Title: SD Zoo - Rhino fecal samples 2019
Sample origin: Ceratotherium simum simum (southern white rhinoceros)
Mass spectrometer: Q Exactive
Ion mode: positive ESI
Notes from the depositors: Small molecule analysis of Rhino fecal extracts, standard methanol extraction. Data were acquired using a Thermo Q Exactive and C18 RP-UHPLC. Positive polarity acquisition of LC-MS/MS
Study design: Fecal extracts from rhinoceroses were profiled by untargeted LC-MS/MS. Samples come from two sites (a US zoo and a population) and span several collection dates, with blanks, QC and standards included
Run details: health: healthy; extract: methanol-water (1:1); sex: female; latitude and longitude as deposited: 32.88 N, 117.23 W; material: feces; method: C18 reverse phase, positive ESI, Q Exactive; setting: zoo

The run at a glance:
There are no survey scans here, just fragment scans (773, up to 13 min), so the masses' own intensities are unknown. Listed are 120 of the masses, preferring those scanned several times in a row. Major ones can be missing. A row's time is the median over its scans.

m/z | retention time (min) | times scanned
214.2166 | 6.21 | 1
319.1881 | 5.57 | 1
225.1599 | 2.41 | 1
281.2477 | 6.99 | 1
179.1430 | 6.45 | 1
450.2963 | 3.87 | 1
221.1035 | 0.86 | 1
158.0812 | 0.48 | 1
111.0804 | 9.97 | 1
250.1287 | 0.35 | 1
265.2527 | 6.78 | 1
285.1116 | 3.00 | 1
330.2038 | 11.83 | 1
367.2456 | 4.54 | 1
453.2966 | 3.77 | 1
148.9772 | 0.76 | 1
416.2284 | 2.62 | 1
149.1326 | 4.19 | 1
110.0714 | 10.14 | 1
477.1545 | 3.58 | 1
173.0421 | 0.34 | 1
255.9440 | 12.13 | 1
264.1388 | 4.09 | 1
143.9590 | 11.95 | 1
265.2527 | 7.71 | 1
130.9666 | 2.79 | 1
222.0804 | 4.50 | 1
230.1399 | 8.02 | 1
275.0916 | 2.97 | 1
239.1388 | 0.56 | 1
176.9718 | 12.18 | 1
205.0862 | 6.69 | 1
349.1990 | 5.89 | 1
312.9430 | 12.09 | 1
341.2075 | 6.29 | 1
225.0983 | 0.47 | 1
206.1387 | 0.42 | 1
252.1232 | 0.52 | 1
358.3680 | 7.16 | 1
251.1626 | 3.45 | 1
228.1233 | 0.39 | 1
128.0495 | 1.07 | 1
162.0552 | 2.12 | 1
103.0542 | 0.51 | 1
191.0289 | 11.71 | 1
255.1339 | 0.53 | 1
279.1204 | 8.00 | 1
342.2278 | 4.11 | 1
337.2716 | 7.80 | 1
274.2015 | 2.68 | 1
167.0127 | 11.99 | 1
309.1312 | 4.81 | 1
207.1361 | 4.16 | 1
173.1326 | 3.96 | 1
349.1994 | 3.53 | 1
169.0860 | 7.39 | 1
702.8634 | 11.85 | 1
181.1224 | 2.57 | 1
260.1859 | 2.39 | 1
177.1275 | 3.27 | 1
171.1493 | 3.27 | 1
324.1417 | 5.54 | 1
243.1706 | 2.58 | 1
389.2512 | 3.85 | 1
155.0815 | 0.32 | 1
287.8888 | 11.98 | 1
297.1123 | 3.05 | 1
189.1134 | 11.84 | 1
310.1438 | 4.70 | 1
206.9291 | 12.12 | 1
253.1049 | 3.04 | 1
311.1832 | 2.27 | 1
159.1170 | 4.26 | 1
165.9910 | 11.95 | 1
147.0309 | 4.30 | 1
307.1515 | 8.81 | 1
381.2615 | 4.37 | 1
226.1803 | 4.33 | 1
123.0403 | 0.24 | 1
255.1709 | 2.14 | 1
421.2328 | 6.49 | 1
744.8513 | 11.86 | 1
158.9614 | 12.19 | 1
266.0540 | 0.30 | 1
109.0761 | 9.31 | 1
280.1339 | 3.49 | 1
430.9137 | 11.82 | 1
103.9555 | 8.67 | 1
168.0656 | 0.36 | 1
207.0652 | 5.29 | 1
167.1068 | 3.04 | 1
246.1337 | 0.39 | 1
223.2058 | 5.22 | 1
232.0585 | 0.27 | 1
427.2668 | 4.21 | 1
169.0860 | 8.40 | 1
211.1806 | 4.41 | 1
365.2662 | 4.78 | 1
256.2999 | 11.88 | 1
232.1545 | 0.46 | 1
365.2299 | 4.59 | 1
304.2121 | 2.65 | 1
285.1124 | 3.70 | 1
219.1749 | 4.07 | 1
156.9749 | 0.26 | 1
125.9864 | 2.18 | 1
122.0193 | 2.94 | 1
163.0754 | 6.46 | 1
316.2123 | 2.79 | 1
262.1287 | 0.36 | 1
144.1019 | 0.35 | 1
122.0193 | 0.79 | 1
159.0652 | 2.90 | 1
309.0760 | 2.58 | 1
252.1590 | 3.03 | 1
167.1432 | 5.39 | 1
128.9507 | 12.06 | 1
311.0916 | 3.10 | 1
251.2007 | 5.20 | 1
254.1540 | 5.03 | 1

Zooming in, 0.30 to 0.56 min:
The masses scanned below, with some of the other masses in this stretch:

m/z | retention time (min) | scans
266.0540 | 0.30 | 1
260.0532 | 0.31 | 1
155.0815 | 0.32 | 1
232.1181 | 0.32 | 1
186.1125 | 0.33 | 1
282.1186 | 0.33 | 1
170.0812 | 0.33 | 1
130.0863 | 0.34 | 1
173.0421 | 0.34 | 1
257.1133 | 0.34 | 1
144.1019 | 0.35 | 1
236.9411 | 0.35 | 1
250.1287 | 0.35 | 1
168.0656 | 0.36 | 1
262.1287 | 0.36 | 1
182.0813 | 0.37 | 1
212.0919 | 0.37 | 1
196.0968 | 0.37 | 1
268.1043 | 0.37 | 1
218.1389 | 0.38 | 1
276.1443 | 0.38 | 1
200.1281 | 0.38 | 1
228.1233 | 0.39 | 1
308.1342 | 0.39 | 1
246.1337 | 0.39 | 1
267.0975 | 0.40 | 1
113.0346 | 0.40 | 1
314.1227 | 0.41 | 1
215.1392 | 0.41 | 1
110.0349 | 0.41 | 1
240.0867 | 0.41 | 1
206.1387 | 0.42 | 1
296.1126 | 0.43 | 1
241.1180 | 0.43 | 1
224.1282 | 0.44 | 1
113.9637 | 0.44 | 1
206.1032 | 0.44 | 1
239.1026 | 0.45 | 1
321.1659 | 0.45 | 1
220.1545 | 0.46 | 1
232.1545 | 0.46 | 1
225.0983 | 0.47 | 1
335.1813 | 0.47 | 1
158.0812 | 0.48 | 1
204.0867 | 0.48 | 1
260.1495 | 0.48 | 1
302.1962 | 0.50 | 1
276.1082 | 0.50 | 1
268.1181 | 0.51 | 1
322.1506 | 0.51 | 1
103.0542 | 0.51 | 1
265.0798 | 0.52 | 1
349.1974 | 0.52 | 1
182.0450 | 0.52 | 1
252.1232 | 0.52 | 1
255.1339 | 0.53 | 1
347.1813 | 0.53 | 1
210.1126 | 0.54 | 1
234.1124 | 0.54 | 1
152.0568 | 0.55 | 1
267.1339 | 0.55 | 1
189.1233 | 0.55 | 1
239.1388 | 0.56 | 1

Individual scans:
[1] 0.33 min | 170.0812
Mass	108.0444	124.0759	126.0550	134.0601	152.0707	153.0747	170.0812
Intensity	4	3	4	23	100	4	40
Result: Neutral losses: H2O to 152.0707, 2 H2O to 134.0601. Likely pyridoxine, Cc1ncc(CO)c(CO)c1O (C8H11NO3, [M+H]+).
Chance of each structure for C8H11NO3 [M+H]+:
  pyridoxine, Cc1ncc(CO)c(CO)c1O: 80%
  not listed: 20%

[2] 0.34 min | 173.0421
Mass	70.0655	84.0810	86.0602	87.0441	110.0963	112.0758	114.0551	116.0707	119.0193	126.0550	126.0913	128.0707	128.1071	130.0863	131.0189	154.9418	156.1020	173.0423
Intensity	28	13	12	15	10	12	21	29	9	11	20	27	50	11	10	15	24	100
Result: Fragments with one fitting formula: 87.0441 C4H7O2+.

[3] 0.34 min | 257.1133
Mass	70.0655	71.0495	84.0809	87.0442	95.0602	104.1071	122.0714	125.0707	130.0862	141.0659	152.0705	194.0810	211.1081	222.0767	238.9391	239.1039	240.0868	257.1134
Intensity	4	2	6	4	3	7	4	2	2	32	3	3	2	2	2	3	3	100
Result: Neutral losses: H2O to 239.1039, C6H10O5 to 95.0602. Tentative composition C11H17N2O5+. This scan alone may not settle the call.

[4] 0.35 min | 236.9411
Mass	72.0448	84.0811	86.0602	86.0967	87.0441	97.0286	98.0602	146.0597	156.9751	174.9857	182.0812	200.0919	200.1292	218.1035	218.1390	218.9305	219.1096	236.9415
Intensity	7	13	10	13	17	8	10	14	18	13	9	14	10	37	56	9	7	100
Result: Likely inorganic or metal-containing ion. This scan alone may not settle the call.

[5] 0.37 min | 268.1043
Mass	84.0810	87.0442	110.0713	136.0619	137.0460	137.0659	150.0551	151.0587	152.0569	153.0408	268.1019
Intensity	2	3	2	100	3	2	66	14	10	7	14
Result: Neutral losses: C5H8O4 to 136.0619. Likely Adenosine, Nc1ncnc2c1ncn2C1OC(CO)C(O)C1O (C10H13N5O4, [M+H]+). Class: Purine nucleosides.
Chance of each structure for C10H13N5O4 [M+H]+:
  Adenosine, Nc1ncnc2c1ncn2C1OC(CO)C(O)C1O: 76%
  not listed: 24%

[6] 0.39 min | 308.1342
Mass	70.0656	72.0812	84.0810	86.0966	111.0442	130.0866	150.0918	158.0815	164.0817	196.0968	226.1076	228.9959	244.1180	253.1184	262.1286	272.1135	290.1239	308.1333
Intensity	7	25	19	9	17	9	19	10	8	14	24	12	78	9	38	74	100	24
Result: Ion C12H22NO8+, likely [M+H]+ of C12H21NO8; structure open. Class: Carboxylic acids and derivatives.

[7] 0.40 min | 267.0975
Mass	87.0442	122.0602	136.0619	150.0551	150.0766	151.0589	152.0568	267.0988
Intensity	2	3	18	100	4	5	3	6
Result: Formula candidates: C12H15N2O5+ 0.75. Top candidate: [M+H]+ of C12H14N2O5.

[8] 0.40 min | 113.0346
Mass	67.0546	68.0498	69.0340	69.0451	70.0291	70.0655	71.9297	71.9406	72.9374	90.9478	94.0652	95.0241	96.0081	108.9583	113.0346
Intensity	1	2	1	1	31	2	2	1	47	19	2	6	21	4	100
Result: Neutral losses: NH3 to 96.0081, H2O to 95.0241, HNCO to 70.0291. Likely Uracil, O=c1cc[nH]c(=O)[nH]1 (C4H4N2O2, [M+H]+).

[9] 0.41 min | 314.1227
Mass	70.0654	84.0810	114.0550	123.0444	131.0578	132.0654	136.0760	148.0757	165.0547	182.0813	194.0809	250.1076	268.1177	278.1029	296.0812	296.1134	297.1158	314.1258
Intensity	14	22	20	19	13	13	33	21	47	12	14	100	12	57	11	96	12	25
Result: Ion C14H20NO7+, likely [M+H]+ of C14H19NO7; structure open.
Chance of each structure for C14H19NO7 [M+H]+:
  O=C(O)C(Cc1ccc(O)cc1)NCC1(O)OCC(O)C1O (in silico): 13%
  O=C(O)C(Cc1ccc(O)cc1)NCC(=O)C(O)C(O)CO (in silico): 6%
  not listed: 81%

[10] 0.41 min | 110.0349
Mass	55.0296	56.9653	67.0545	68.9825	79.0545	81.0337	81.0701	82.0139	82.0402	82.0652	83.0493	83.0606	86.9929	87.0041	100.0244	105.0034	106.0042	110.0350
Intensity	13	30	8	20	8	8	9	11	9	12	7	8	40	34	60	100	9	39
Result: Composition C4H4N3O+; not identified further. Possibly formed in the source. Some main peaks are unassigned, so the spectrum may be mixed.

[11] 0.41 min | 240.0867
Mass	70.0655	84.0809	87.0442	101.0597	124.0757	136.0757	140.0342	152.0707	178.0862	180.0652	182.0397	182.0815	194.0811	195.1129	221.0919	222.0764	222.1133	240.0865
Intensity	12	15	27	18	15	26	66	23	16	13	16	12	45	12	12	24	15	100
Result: Neutral losses: H2O to 222.0764, CH2O2 to 194.0811, C2H4O2 to 180.0652. Composition C11H14NO5+; not identified further. This scan alone may not settle the call.

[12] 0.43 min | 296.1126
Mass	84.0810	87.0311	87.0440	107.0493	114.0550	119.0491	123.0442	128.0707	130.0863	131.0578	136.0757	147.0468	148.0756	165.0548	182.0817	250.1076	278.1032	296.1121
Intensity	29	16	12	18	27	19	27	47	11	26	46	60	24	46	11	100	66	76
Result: Appears at about the same time as scan 9, and the two masses fit one molecule, C14H19NO7, as [M+H]+ there and [M+H-H2O]+ here. So this ion is probably C14H18NO6+.

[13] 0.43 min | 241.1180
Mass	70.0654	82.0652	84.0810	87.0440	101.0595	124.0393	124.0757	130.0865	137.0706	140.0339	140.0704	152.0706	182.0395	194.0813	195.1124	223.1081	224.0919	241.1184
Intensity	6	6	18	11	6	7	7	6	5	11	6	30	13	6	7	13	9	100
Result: Neutral losses: NH3 to 224.0919, H2O to 223.1081, CH2O2 to 195.1124. Ion C11H17N2O4+, likely [M+H]+ of C11H16N2O4; structure open.

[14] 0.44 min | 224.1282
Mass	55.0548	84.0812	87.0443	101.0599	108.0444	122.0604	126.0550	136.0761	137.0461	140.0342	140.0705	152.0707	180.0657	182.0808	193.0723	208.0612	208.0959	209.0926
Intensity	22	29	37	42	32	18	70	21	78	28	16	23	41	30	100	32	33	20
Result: Neutral losses: C3H6 to 182.0808. Tentative composition C12H18NO3+.

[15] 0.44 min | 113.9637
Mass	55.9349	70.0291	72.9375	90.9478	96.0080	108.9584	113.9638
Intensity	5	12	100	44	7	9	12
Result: Reads as iron adduct ion (FeC2H4NO+).

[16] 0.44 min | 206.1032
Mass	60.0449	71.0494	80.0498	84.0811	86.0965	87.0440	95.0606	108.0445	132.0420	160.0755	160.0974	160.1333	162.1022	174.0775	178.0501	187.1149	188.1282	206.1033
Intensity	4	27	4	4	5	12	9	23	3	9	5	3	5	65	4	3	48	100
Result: Neutral losses: CH4O to 174.0775. Fragments with one fitting formula: 174.0775 C8H8N5+, 160.0755 C10H10NO+, 95.0606 C5H7N2+, 87.0440 C4H7O2+, 71.0494 C4H7O+.

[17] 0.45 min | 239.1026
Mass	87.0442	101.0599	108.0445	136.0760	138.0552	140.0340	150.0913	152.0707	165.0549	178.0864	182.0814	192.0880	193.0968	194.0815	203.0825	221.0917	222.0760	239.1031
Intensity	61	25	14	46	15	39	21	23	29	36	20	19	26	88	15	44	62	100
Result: Ion C11H15N2O4+, likely [M+H]+ of C11H14N2O4; structure open.

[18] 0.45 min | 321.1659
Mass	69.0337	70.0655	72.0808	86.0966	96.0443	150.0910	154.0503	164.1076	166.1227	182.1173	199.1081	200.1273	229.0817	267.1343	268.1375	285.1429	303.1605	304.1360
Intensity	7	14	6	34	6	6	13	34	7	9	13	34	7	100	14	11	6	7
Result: Ion C13H25N2O7+, likely [M+H]+ of C13H24N2O7; structure open.

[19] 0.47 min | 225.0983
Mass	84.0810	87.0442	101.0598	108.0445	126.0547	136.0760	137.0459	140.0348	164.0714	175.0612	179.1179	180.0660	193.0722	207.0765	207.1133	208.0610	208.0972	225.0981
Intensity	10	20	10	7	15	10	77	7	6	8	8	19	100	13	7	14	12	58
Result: Ion C9H13N4O3+, likely [M+H]+ of C9H12N4O3; structure open.

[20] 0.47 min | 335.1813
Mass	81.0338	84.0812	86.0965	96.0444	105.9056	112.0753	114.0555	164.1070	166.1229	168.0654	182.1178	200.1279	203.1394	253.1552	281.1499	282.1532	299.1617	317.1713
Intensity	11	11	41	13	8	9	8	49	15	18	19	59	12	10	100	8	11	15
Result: Ion C14H27N2O7+, likely [M+H]+ of C14H26N2O7; structure open.

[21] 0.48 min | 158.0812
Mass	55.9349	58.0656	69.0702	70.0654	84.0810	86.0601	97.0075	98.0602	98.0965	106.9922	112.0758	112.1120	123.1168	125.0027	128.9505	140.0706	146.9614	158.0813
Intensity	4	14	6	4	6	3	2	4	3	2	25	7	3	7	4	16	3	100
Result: Neutral losses: H2O to 140.0706, CH2O2 to 112.0758, C2H4O2 to 98.0602, C2H2O3 to 84.0810. Ion C7H12NO3+, likely [M+H]+ of C7H11NO3; structure open.

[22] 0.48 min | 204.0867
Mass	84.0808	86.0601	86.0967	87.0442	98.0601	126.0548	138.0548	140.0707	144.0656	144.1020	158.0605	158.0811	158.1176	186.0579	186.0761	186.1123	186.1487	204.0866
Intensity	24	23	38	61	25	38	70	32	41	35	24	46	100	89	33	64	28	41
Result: Neutral losses: H2O to 186.0761, CH2O2 to 158.0811, C2H4O2 to 144.0656, CH2O2 + H2O to 140.0707. Ion C8H14NO5+, likely [M+H]+ of C8H13NO5; structure open.

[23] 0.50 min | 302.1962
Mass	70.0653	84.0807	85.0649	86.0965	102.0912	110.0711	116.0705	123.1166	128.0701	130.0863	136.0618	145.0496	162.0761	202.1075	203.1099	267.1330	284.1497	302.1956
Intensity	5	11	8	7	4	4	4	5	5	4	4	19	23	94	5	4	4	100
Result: Likely CC1(C)CC(O)CC(C)(C)N1CCOC(=O)CCC(=O)O (C15H27NO5, [M+H]+).
Chance of each structure for C15H27NO5 [M+H]+:
  CC1(C)CC(O)CC(C)(C)N1CCOC(=O)CCC(=O)O: 70%
  not listed: 30%

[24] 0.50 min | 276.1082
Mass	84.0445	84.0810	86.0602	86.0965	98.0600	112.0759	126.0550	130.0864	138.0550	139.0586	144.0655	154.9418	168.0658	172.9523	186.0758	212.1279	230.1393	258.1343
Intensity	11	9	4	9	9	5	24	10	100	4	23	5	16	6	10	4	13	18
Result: Neutral losses: C5H8O4 to 144.0655. Tentatively N-Acetylmuramic Acid, CC(=O)NC1C(O)OC(CO)C(O)C1OC(C)C(=O)O (C11H19NO8, [M+H-H2O]+).
Chance of each structure:
  N-Acetylmuramic Acid, CC(=O)NC1C(O)OC(CO)C(O)C1OC(C)C(=O)O as [M+H-H2O]+: 69%
  CC(O)=NC1C2OCC(O2)C(O)C1OC(C)C(=O)O as [M+H]+: 17%
  not listed: 14%

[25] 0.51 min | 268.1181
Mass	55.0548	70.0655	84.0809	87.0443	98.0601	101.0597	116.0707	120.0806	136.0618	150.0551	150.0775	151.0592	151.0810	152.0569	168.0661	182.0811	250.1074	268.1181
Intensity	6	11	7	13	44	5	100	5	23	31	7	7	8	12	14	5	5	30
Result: Ion C13H18NO5+, likely [M+H]+ of C13H17NO5; structure open.

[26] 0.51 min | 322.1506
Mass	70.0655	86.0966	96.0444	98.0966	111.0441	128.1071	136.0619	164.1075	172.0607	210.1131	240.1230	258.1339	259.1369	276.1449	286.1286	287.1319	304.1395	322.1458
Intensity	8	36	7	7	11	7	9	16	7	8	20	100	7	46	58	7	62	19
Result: Ion C13H24NO8+, likely [M+H]+ of C13H23NO8; structure open.

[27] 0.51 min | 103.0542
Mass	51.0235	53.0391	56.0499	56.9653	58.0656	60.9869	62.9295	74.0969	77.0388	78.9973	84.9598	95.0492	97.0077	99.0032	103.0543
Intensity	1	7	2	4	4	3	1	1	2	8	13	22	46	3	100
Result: Composition C8H7+; not identified further. Possibly formed in the source.

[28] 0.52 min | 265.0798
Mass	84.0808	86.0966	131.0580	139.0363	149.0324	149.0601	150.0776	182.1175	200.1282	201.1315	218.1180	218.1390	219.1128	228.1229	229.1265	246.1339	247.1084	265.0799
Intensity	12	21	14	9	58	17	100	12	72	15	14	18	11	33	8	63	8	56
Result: Composition C10H14N2NaO5+; not identified further.

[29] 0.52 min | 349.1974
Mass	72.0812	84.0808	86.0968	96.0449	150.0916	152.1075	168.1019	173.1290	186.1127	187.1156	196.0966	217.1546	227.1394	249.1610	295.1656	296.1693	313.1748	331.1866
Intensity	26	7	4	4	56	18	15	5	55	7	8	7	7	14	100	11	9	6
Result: Ion C15H29N2O7+, likely [M+H]+ of C15H28N2O7; structure open.

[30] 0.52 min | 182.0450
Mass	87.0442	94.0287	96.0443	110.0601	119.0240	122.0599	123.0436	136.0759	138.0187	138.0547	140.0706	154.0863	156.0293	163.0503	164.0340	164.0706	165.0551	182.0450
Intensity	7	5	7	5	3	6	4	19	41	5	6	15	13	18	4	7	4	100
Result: Neutral losses: CO2 to 138.0547, C3H2O3 to 96.0443. Tentative composition C8H8NO4+.

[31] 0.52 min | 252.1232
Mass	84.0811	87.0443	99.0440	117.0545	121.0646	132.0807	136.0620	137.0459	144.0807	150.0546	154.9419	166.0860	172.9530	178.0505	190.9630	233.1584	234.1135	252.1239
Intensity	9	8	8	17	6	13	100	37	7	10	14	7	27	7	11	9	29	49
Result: Neutral losses: H2O to 234.1135. Composition C13H18NO4+; not identified further. This scan alone may not settle the call.

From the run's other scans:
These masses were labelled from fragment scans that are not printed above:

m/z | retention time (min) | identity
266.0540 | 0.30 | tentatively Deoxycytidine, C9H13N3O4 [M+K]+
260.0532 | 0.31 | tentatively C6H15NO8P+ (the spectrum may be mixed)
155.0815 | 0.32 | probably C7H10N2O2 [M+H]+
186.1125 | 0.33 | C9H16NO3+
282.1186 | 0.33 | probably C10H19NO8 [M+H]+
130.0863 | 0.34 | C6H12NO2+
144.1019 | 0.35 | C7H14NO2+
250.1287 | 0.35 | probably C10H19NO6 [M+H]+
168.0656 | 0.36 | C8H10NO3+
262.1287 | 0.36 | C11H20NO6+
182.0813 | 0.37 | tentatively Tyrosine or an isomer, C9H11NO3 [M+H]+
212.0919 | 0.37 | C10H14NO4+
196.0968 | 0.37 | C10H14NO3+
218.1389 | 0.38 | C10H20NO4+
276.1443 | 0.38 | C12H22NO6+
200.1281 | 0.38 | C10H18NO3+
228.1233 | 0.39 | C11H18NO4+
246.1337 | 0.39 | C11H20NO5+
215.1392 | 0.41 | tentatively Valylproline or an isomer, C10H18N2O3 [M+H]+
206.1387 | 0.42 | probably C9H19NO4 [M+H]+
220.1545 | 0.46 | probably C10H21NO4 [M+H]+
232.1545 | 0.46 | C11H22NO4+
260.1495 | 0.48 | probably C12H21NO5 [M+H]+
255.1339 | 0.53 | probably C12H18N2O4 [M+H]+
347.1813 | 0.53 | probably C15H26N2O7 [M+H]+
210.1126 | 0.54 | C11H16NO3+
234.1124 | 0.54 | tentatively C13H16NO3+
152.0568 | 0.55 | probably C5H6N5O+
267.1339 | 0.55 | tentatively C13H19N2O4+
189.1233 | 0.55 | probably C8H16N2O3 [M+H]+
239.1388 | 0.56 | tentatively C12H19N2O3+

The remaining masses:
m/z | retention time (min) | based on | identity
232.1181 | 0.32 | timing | probably [M+H-H2O]+ of the molecule that gives 250.1287 (C10H19NO6)
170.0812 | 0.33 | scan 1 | likely pyridoxine, C8H11NO3 [M+H]+
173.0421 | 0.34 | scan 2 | no label
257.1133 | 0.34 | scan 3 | tentatively C11H17N2O5+
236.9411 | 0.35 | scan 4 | probably an inorganic or metal-containing ion
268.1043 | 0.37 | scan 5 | likely Adenosine, C10H13N5O4 [M+H]+
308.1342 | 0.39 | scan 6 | probably C12H21NO8 [M+H]+
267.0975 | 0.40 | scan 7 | no label
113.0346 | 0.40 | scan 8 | likely Uracil, C4H4N2O2 [M+H]+
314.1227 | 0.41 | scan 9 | probably C14H19NO7 [M+H]+
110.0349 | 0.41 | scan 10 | probably C4H4N3O+ (the spectrum may be mixed)
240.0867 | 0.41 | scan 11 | probably C11H14NO5+
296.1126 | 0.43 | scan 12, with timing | probably [M+H-H2O]+ of the molecule that gives 314.1227 (C14H19NO7)
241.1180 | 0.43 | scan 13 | probably C11H16N2O4 [M+H]+
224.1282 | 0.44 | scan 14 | tentatively C12H18NO3+
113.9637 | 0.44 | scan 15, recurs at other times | probably an iron adduct ion (perhaps background, or a peak's tail)
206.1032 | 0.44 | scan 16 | no label
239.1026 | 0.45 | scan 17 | probably C11H14N2O4 [M+H]+
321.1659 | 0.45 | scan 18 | probably C13H24N2O7 [M+H]+
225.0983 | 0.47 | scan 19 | probably C9H12N4O3 [M+H]+
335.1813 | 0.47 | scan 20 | probably C14H26N2O7 [M+H]+
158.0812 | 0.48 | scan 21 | probably C7H11NO3 [M+H]+
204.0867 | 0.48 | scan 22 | probably C8H13NO5 [M+H]+
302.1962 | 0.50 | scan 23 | likely CC1(C)CC(O)CC(C)(C)N1CCOC(=O)CCC(=O)O, C15H27NO5 [M+H]+, usually a lab contaminant
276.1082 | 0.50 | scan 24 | tentatively N-Acetylmuramic Acid, C11H19NO8 [M+H-H2O]+
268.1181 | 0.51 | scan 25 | probably C13H17NO5 [M+H]+
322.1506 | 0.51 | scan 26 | probably C13H23NO8 [M+H]+
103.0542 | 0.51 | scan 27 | probably C8H7+
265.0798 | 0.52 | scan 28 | probably C10H14N2NaO5+
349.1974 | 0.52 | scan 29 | probably C15H28N2O7 [M+H]+
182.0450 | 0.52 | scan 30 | tentatively C8H8NO4+
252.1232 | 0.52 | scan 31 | probably C13H18NO4+

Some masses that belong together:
- At 0.35 min, 2 masses probably come from one molecule, C10H19NO6: 250.1287 [M+H]+ and 232.1181 [M+H-H2O]+.
- At 0.41 min, 2 masses probably come from one molecule, C14H19NO7: 314.1227 [M+H]+ and 296.1126 [M+H-H2O]+.